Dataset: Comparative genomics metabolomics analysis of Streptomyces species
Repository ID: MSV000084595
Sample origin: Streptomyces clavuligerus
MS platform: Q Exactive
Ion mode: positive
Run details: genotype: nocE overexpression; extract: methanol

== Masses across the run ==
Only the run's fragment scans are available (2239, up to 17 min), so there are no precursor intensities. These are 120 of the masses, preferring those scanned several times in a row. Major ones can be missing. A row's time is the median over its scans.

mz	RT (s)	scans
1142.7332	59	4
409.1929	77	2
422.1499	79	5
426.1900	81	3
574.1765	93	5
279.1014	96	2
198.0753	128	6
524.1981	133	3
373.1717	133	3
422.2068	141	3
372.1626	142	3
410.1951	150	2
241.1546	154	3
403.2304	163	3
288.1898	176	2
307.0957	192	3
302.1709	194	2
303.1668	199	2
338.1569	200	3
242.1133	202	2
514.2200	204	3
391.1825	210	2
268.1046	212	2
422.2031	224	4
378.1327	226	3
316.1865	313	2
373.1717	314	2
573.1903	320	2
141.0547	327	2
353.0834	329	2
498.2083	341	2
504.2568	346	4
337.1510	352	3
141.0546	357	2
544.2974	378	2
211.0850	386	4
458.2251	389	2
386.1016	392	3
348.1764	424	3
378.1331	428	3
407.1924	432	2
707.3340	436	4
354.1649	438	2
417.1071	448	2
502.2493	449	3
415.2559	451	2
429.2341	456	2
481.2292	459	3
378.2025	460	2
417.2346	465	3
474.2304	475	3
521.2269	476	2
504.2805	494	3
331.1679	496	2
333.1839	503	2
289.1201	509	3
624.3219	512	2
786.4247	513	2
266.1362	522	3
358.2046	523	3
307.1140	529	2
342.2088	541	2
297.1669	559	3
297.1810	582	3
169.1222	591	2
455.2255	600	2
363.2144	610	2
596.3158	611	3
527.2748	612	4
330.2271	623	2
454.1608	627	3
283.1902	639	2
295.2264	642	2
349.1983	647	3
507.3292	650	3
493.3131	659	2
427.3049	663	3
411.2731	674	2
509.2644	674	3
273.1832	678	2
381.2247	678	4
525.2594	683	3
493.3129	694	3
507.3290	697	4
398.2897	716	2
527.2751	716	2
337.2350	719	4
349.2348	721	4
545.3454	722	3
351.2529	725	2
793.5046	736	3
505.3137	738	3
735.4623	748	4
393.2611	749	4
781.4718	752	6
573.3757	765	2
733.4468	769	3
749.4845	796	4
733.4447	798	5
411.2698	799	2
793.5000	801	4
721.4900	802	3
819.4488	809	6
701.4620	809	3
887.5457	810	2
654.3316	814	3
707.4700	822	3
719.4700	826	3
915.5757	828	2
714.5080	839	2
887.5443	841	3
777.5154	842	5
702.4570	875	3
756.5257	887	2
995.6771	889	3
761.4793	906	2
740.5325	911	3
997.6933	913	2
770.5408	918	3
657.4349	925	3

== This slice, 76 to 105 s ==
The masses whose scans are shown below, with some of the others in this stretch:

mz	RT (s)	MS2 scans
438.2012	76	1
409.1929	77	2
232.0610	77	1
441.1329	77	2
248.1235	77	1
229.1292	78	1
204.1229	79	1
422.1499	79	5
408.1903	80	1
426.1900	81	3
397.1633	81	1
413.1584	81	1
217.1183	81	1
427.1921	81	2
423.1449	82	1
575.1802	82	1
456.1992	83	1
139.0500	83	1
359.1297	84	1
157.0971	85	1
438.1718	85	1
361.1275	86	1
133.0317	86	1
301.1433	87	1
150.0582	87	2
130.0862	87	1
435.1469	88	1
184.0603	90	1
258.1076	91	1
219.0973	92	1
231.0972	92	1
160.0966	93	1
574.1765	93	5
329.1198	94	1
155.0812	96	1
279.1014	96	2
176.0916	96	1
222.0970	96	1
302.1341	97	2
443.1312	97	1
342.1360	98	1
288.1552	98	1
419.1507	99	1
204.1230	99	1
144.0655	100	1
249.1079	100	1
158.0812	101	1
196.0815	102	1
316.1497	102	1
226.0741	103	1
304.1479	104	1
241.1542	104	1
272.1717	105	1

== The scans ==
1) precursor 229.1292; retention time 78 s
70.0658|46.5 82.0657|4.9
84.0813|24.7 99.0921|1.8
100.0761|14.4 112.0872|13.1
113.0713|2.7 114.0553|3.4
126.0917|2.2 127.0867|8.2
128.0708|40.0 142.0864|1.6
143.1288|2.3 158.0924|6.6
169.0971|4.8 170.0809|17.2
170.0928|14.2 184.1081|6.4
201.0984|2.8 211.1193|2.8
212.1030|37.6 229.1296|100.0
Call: Ion C9H17N4O3+, likely [M+H]+ of C9H16N4O3; structure open. Estimated probability 0.77. Class: Carboxylic acids and derivatives.
Assigned peaks:
70.0658 = C4H8N+
82.0657 = C5H8N+
84.0813 = C5H10N+
100.0761 = C5H10NO+
112.0872 = C5H10N3+
113.0713 = C5H9N2O+
114.0553 = C5H8NO2+
126.0917 = C7H12NO+
127.0867 = C6H11N2O+
128.0708 = C6H10NO2+
143.1288 = C6H15N4+
158.0924 = C6H12N3O2+
169.0971 = C8H13N2O2+
170.0809 = C8H12NO3+
170.0928 = C7H12N3O2+
184.1081 = C8H14N3O2+
201.0984 = C7H13N4O3+
211.1193 = C9H15N4O2+
212.1030 = C9H14N3O3+
229.1296 = precursor

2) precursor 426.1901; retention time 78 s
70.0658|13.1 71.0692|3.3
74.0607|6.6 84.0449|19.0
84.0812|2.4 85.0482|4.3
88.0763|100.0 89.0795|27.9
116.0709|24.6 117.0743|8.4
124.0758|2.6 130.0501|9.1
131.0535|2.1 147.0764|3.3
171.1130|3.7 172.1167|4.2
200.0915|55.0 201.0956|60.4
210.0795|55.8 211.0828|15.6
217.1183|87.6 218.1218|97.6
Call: Fragments with one fitting formula: 130.0501 C5H8NO3+, 116.0709 C5H10NO2+, 88.0763 C4H10NO+, 84.0449 C4H6NO+. Commonly read as 84.0449 (glutamate or glutamine fragment), though other structures fit.

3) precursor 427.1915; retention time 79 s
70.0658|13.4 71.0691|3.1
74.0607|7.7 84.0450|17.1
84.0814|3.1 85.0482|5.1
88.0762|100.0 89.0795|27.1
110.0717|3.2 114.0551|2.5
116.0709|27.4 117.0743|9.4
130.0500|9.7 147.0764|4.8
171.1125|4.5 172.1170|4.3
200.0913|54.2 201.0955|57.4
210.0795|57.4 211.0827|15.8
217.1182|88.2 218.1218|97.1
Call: Fragments with one fitting formula: 130.0500 C5H8NO3+, 116.0709 C5H10NO2+, 88.0762 C4H10NO+, 84.0450 C4H6NO+. Commonly read as 84.0450 (glutamate or glutamine fragment), though other structures fit.

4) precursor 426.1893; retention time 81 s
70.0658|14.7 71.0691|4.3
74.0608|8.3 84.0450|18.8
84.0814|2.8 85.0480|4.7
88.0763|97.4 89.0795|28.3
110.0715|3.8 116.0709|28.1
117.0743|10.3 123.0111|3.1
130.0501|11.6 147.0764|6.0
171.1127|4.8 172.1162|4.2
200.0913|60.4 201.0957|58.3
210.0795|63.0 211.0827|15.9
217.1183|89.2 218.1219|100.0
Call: Fragments with one fitting formula: 147.0764 C5H11N2O3+, 130.0501 C5H8NO3+, 116.0709 C5H10NO2+, 88.0763 C4H10NO+, 84.0450 C4H6NO+. Commonly read as 84.0450 (glutamate or glutamine fragment), though other structures fit.

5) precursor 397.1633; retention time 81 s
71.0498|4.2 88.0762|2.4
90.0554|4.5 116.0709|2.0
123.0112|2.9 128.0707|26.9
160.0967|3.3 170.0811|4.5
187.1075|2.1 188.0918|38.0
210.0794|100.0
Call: Fragments with one fitting formula: 128.0707 C6H10NO2+. Tentative formulas, best first: C15H29N2O8S+ 0.29.

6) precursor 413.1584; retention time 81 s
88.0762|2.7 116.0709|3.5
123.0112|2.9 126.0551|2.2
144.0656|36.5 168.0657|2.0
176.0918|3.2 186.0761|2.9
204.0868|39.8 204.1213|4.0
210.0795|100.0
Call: Losses from the precursor: C8H13NO5 to 210.0795. Fragments with one fitting formula: 144.0656 C6H10NO3+. Tentative formulas, best first: C15H29N2O9S+ 0.15; C17H26N4O6P+ 0.08.

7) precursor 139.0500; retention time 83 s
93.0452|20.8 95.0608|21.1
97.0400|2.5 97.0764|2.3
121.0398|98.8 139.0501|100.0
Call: [M+H]+ of C6H6N2O2, probably Urocanic acid, O=C(O)C=Cc1cnc[nH]1. Estimated probability 0.81. Class: Azoles.
Structure candidates for C6H6N2O2 [M+H]+, most likely first:
Urocanic acid, O=C(O)C=Cc1cnc[nH]1, p=0.81
something else, p=0.19
Assigned peaks:
93.0452 = C5H5N2+
95.0608 = C5H7N2+
121.0398 = C6H5N2O+
139.0501 = precursor

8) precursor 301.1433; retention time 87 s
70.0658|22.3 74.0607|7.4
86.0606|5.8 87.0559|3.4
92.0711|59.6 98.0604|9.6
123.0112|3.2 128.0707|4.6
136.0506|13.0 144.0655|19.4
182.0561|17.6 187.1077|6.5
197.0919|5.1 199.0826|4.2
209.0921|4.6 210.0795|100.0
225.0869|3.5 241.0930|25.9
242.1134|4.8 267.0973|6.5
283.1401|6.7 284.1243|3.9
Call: Losses from the precursor: C3H9NO2 to 210.0795. Fragments with one fitting formula: 98.0604 C5H8NO+, 92.0711 C3H10NO2+, 86.0606 C4H8NO+.

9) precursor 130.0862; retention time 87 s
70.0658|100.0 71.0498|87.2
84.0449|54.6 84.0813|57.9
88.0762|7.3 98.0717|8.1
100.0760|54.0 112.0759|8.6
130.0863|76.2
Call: [M+H]+ of C6H11NO2; best candidate, uncertain: 4-Acetamidobutanal, CC(=O)NCCCC=O. Estimated probability 0.52.
Structure candidates for C6H11NO2 [M+H]+, most likely first:
4-Acetamidobutanal, CC(=O)NCCCC=O, p=0.52
something else, p=0.48
Assigned peaks:
70.0658 = C4H8N+
71.0498 = C4H7O+
84.0449 = C4H6NO+
84.0813 = C5H10N+
88.0762 = C4H10NO+
100.0760 = C5H10NO+
112.0759 = C6H10NO+
130.0863 = precursor

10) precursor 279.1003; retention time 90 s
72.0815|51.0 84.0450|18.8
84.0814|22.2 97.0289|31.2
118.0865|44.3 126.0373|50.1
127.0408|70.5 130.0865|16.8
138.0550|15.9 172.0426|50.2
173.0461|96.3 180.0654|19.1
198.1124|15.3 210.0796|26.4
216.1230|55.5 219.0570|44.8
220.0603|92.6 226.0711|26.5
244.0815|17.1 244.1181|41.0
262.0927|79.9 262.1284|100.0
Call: Fragments with one fitting formula: 130.0865 C6H12NO2+, 118.0865 C5H12NO2+, 97.0289 C5H5O2+, 84.0814 C5H10N+, 84.0450 C4H6NO+. Commonly read as 84.0814 (lysine or pipecolate immonium), 84.0450 (glutamate or glutamine fragment), though other structures fit.

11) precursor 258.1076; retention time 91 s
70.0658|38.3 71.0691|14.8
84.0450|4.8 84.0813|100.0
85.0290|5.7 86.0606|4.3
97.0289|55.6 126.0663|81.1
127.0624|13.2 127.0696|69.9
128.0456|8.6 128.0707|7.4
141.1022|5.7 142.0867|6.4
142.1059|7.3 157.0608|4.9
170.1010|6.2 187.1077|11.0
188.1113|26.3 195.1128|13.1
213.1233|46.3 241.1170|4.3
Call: Losses from the precursor: C5H8O4 to 126.0663. Fragments with one fitting formula: 142.0867 C7H12NO2+, 141.1022 C7H13N2O+, 126.0663 C5H8N3O+, 97.0289 C5H5O2+, 85.0290 C4H5O2+, 84.0813 C5H10N+. Commonly read as 84.0813 (lysine or pipecolate immonium), though other structures fit.

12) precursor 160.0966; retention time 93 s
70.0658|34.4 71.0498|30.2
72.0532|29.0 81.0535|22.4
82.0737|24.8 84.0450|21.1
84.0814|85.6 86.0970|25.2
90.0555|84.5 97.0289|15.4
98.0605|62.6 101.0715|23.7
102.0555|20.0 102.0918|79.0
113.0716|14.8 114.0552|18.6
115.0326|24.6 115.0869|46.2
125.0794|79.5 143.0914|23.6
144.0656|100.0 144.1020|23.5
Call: Ion C7H14NO3+, likely [M+H]+ of C7H13NO3; structure open. Estimated probability 0.87.
Assigned peaks:
70.0658 = C4H8N+
71.0498 = C4H7O+
84.0450 = C4H6NO+
84.0814 = C5H10N+
86.0970 = C5H12N+
90.0555 = C3H8NO2+
97.0289 = C5H5O2+
98.0605 = C5H8NO+
102.0555 = C4H8NO2+
102.0918 = C5H12NO+
114.0552 = C5H8NO2+
144.0656 = C6H10NO3+

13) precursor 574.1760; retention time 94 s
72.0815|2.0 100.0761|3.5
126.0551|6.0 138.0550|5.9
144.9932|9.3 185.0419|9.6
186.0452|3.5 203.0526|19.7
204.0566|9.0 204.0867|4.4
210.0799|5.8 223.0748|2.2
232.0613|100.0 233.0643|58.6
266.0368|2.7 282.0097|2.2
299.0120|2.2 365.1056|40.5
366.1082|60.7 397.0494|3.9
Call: Fragments with one fitting formula: 138.0550 C7H8NO2+, 126.0551 C6H8NO2+.

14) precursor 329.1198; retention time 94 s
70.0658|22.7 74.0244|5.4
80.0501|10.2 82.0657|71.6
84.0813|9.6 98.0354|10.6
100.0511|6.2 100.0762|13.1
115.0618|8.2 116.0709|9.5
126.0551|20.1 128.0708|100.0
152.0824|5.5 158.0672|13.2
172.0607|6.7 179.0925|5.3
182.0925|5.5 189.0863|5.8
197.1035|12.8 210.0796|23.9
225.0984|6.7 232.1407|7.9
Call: Fragments with one fitting formula: 128.0708 C6H10NO2+, 126.0551 C6H8NO2+, 116.0709 C5H10NO2+, 100.0762 C5H10NO+, 100.0511 C3H6N3O+, 98.0354 C3H4N3O+, 84.0813 C5H10N+, 82.0657 C5H8N+, 80.0501 C5H6N+. Tentative formulas, best first: C11H25N2O5S2+ 0.22.

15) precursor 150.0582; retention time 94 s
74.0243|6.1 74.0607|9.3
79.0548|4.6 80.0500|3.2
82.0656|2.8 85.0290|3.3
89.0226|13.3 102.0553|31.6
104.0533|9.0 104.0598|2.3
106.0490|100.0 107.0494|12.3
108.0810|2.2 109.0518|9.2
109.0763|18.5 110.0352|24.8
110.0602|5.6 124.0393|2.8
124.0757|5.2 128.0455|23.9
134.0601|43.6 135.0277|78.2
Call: Best ion formula, uncertain: C5H12NO2S+. Much of the strong signal is not assigned to this ion.

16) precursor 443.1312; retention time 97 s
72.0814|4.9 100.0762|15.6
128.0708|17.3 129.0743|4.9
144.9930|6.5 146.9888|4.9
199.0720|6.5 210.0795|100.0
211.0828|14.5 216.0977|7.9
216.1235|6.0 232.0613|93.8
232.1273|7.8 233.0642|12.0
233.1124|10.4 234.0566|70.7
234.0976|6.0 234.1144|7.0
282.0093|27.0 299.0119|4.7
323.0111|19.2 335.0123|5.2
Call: Fragments with one fitting formula: 128.0708 C6H10NO2+, 100.0762 C5H10NO+.

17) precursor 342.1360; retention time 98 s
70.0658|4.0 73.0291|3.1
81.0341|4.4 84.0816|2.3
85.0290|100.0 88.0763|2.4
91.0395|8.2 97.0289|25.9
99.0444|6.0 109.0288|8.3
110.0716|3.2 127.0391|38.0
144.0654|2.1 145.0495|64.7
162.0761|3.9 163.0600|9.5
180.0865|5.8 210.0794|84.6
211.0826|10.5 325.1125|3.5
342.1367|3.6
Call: Tentative formulas, best first: C16H24NO5S+ 0.54. Under C16H24NO5S+: fragments: 210.0794 C7H16NO4S+, 180.0865 C6H14NO5+, 163.0600 C6H11O5+, 145.0495 C6H9O4+, 127.0391 C6H7O3+, 109.0288 C6H5O2+, 99.0444 C5H7O2+, 97.0289 C5H5O2+, 91.0395 C3H7O3+, 85.0290 C4H5O2+, 81.0341 C5H5O+, 70.0658 C4H8N+.

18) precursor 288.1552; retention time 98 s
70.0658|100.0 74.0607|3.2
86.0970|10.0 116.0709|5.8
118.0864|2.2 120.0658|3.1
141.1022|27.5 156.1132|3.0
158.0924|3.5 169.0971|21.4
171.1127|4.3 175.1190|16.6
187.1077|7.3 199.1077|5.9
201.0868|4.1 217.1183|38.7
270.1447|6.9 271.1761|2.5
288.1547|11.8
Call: Tentatively Ala-Pro-Thr, CC(N)C(=O)N1CCCC1C(=O)NC(C(=O)O)C(C)O or a related isomer (C12H21N3O5, [M+H]+). Estimated probability 0.50.
Structure candidates for C12H21N3O5 [M+H]+, most likely first:
Ala-Pro-Thr, CC(N)C(=O)N1CCCC1C(=O)NC(C(=O)O)C(C)O, p=0.35
something else, p=0.65
Assigned peaks:
70.0658 = C4H8N+
86.0970 = C5H12N+
116.0709 = C5H10NO2+
141.1022 = C7H13N2O+
169.0971 = C8H13N2O2+
171.1127 = C8H15N2O2+
187.1077 = C8H15N2O3+
199.1077 = C9H15N2O3+
201.0868 = C8H13N2O4+
217.1183 = C9H17N2O4+
270.1447 = C12H20N3O4+
288.1547 = precursor

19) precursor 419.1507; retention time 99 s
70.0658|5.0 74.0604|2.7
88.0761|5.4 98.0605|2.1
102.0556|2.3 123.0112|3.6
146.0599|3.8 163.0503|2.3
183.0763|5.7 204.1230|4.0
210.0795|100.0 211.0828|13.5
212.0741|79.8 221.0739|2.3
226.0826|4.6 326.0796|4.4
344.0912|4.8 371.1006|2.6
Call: Ion formula C14H31N2O8S2+; adduct and structure open. Estimated probability 0.97. Class: Oxazinanes.
Assigned peaks:
70.0658 = C4H8N+
88.0761 = C4H10NO+
183.0763 = C8H11N2O3+
204.1230 = C9H18NO4+
210.0795 = C7H16NO4S+
212.0741 = C10H14NO2S+

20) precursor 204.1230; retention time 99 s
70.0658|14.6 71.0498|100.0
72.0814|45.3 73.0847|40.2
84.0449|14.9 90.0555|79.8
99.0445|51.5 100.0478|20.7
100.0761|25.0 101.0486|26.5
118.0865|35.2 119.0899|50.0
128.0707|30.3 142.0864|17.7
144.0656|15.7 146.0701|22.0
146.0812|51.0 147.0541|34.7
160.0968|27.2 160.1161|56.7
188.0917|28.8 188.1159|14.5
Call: Ion formula C9H18NO4+; adduct and structure open. Estimated probability 1.00.
Assigned peaks:
70.0658 = C4H8N+
71.0498 = C4H7O+
72.0814 = C4H10N+
84.0449 = C4H6NO+
90.0555 = C3H8NO2+
99.0445 = C5H7O2+
100.0761 = C5H10NO+
118.0865 = C5H12NO2+
128.0707 = C6H10NO2+
142.0864 = C7H12NO2+
144.0656 = C6H10NO3+
146.0812 = C6H12NO3+
160.0968 = C7H14NO3+
188.0917 = C8H14NO4+

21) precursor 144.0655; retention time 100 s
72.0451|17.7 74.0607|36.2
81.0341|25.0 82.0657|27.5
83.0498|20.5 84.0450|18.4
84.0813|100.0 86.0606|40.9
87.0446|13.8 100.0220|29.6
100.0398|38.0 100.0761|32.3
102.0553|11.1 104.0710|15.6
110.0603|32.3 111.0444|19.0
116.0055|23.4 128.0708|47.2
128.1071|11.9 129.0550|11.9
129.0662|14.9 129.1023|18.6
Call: Ion formula C6H10NO3+; adduct and structure open. Estimated probability 0.96.
Assigned peaks:
72.0451 = C3H6NO+
74.0607 = C3H8NO+
81.0341 = C5H5O+
82.0657 = C5H8N+
83.0498 = C5H7O+
84.0450 = C4H6NO+
86.0606 = C4H8NO+
87.0446 = C4H7O2+
100.0398 = C4H6NO2+
100.0761 = C5H10NO+
102.0553 = C4H8NO2+

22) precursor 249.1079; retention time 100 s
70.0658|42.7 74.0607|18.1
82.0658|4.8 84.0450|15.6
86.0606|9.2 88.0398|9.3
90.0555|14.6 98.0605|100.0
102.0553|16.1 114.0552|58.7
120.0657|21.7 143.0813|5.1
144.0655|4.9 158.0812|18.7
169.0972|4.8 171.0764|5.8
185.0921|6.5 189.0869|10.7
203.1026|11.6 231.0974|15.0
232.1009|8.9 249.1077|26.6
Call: Ion C9H17N2O6+, likely [M+H]+ of C9H16N2O6; structure open. Estimated probability 0.96. Class: Carboxylic acids and derivatives.
Assigned peaks:
70.0658 = C4H8N+
74.0607 = C3H8NO+
82.0658 = C5H8N+
84.0450 = C4H6NO+
86.0606 = C4H8NO+
88.0398 = C3H6NO2+
90.0555 = C3H8NO2+
98.0605 = C5H8NO+
102.0553 = C4H8NO2+
114.0552 = C5H8NO2+
120.0657 = C4H10NO3+
143.0813 = C6H11N2O2+
144.0655 = C6H10NO3+
158.0812 = C7H12NO3+
169.0972 = C8H13N2O2+
171.0764 = C7H11N2O3+
185.0921 = C8H13N2O3+
189.0869 = C7H13N2O4+
203.1026 = C8H15N2O4+
231.0974 = C9H15N2O5+
249.1077 = precursor

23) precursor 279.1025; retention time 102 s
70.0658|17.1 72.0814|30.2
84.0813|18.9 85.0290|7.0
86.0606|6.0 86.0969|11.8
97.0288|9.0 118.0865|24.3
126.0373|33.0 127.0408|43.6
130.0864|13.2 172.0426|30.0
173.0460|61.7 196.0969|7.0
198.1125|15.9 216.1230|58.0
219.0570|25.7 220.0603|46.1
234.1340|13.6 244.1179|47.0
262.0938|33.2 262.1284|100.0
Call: Fragments with one fitting formula: 130.0864 C6H12NO2+, 118.0865 C5H12NO2+, 97.0288 C5H5O2+, 86.0969 C5H12N+, 86.0606 C4H8NO+, 85.0290 C4H5O2+, 84.0813 C5H10N+. Commonly read as 84.0813 (lysine or pipecolate immonium), though other structures fit.

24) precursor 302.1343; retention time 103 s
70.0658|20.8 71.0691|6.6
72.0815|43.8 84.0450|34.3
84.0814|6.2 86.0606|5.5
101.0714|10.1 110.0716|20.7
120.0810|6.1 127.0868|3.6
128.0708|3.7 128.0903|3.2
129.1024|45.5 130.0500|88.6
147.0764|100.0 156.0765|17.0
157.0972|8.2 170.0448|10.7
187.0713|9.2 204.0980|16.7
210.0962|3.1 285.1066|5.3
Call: Ion C12H20N3O6+, likely [M+H]+ of C12H19N3O6; structure open. Estimated probability 0.84.
Assigned peaks:
70.0658 = C4H8N+
72.0815 = C4H10N+
84.0450 = C4H6NO+
84.0814 = C5H10N+
86.0606 = C4H8NO+
101.0714 = C4H9N2O+
110.0716 = C5H8N3+
120.0810 = C8H10N+
129.1024 = C6H13N2O+
130.0500 = C5H8NO3+
147.0764 = C5H11N2O3+
156.0765 = C6H10N3O2+
157.0972 = C7H13N2O2+
170.0448 = C7H8NO4+
187.0713 = C7H11N2O4+
204.0980 = C7H14N3O4+

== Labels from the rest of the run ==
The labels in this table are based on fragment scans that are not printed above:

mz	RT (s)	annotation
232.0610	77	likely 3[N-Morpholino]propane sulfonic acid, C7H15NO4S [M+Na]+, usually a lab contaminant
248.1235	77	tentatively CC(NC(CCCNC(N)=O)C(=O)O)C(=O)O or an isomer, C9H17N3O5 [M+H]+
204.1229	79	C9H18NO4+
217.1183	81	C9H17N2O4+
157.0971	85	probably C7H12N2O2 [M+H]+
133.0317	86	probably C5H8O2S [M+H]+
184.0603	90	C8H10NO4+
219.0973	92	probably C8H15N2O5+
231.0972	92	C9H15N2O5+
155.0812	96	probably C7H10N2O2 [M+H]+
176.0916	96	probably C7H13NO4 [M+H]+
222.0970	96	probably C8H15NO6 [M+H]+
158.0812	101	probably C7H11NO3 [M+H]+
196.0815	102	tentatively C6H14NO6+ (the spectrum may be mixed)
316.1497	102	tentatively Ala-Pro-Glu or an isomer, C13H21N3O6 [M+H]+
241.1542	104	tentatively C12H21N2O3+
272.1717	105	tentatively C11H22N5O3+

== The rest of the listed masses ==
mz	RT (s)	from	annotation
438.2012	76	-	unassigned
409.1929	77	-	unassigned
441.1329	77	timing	probably [2M+Na]+ of the molecule that gives 232.0610 (likely 3[N-Morpholino]propane sulfonic acid), usually a lab contaminant
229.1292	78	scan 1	probably C9H16N4O3 [M+H]+
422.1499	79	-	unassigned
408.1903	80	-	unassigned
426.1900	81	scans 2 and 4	unassigned
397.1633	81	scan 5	unassigned
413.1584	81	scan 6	unassigned
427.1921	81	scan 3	unassigned
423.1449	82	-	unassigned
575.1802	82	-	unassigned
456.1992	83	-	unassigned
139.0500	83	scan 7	likely Urocanic acid, C6H6N2O2 [M+H]+
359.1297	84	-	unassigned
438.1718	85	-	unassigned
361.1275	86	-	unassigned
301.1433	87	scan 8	unassigned
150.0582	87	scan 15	tentatively C5H12NO2S+ (the spectrum may be mixed)
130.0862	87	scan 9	tentatively 4-Acetamidobutanal, C6H11NO2 [M+H]+
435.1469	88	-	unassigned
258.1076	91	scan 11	unassigned
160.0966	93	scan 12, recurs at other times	probably C7H13NO3 [M+H]+ (perhaps background, or a peak's tail)
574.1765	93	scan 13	unassigned
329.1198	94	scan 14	unassigned
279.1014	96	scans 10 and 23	unassigned
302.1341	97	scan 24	probably C12H19N3O6 [M+H]+
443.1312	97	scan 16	unassigned
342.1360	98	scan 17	unassigned
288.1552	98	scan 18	tentatively Ala-Pro-Thr or an isomer, C12H21N3O5 [M+H]+
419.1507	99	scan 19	C14H31N2O8S2+
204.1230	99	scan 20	C9H18NO4+
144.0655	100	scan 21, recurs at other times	C6H10NO3+ (perhaps background, or a peak's tail)
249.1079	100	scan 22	probably C9H16N2O6 [M+H]+
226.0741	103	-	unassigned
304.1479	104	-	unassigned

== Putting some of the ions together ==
- At 77 s, 2 masses probably come from one molecule, likely 3[N-Morpholino]propane sulfonic acid (C7H15NO4S), usually a lab contaminant: 232.0610 [M+Na]+ and 441.1329 [2M+Na]+.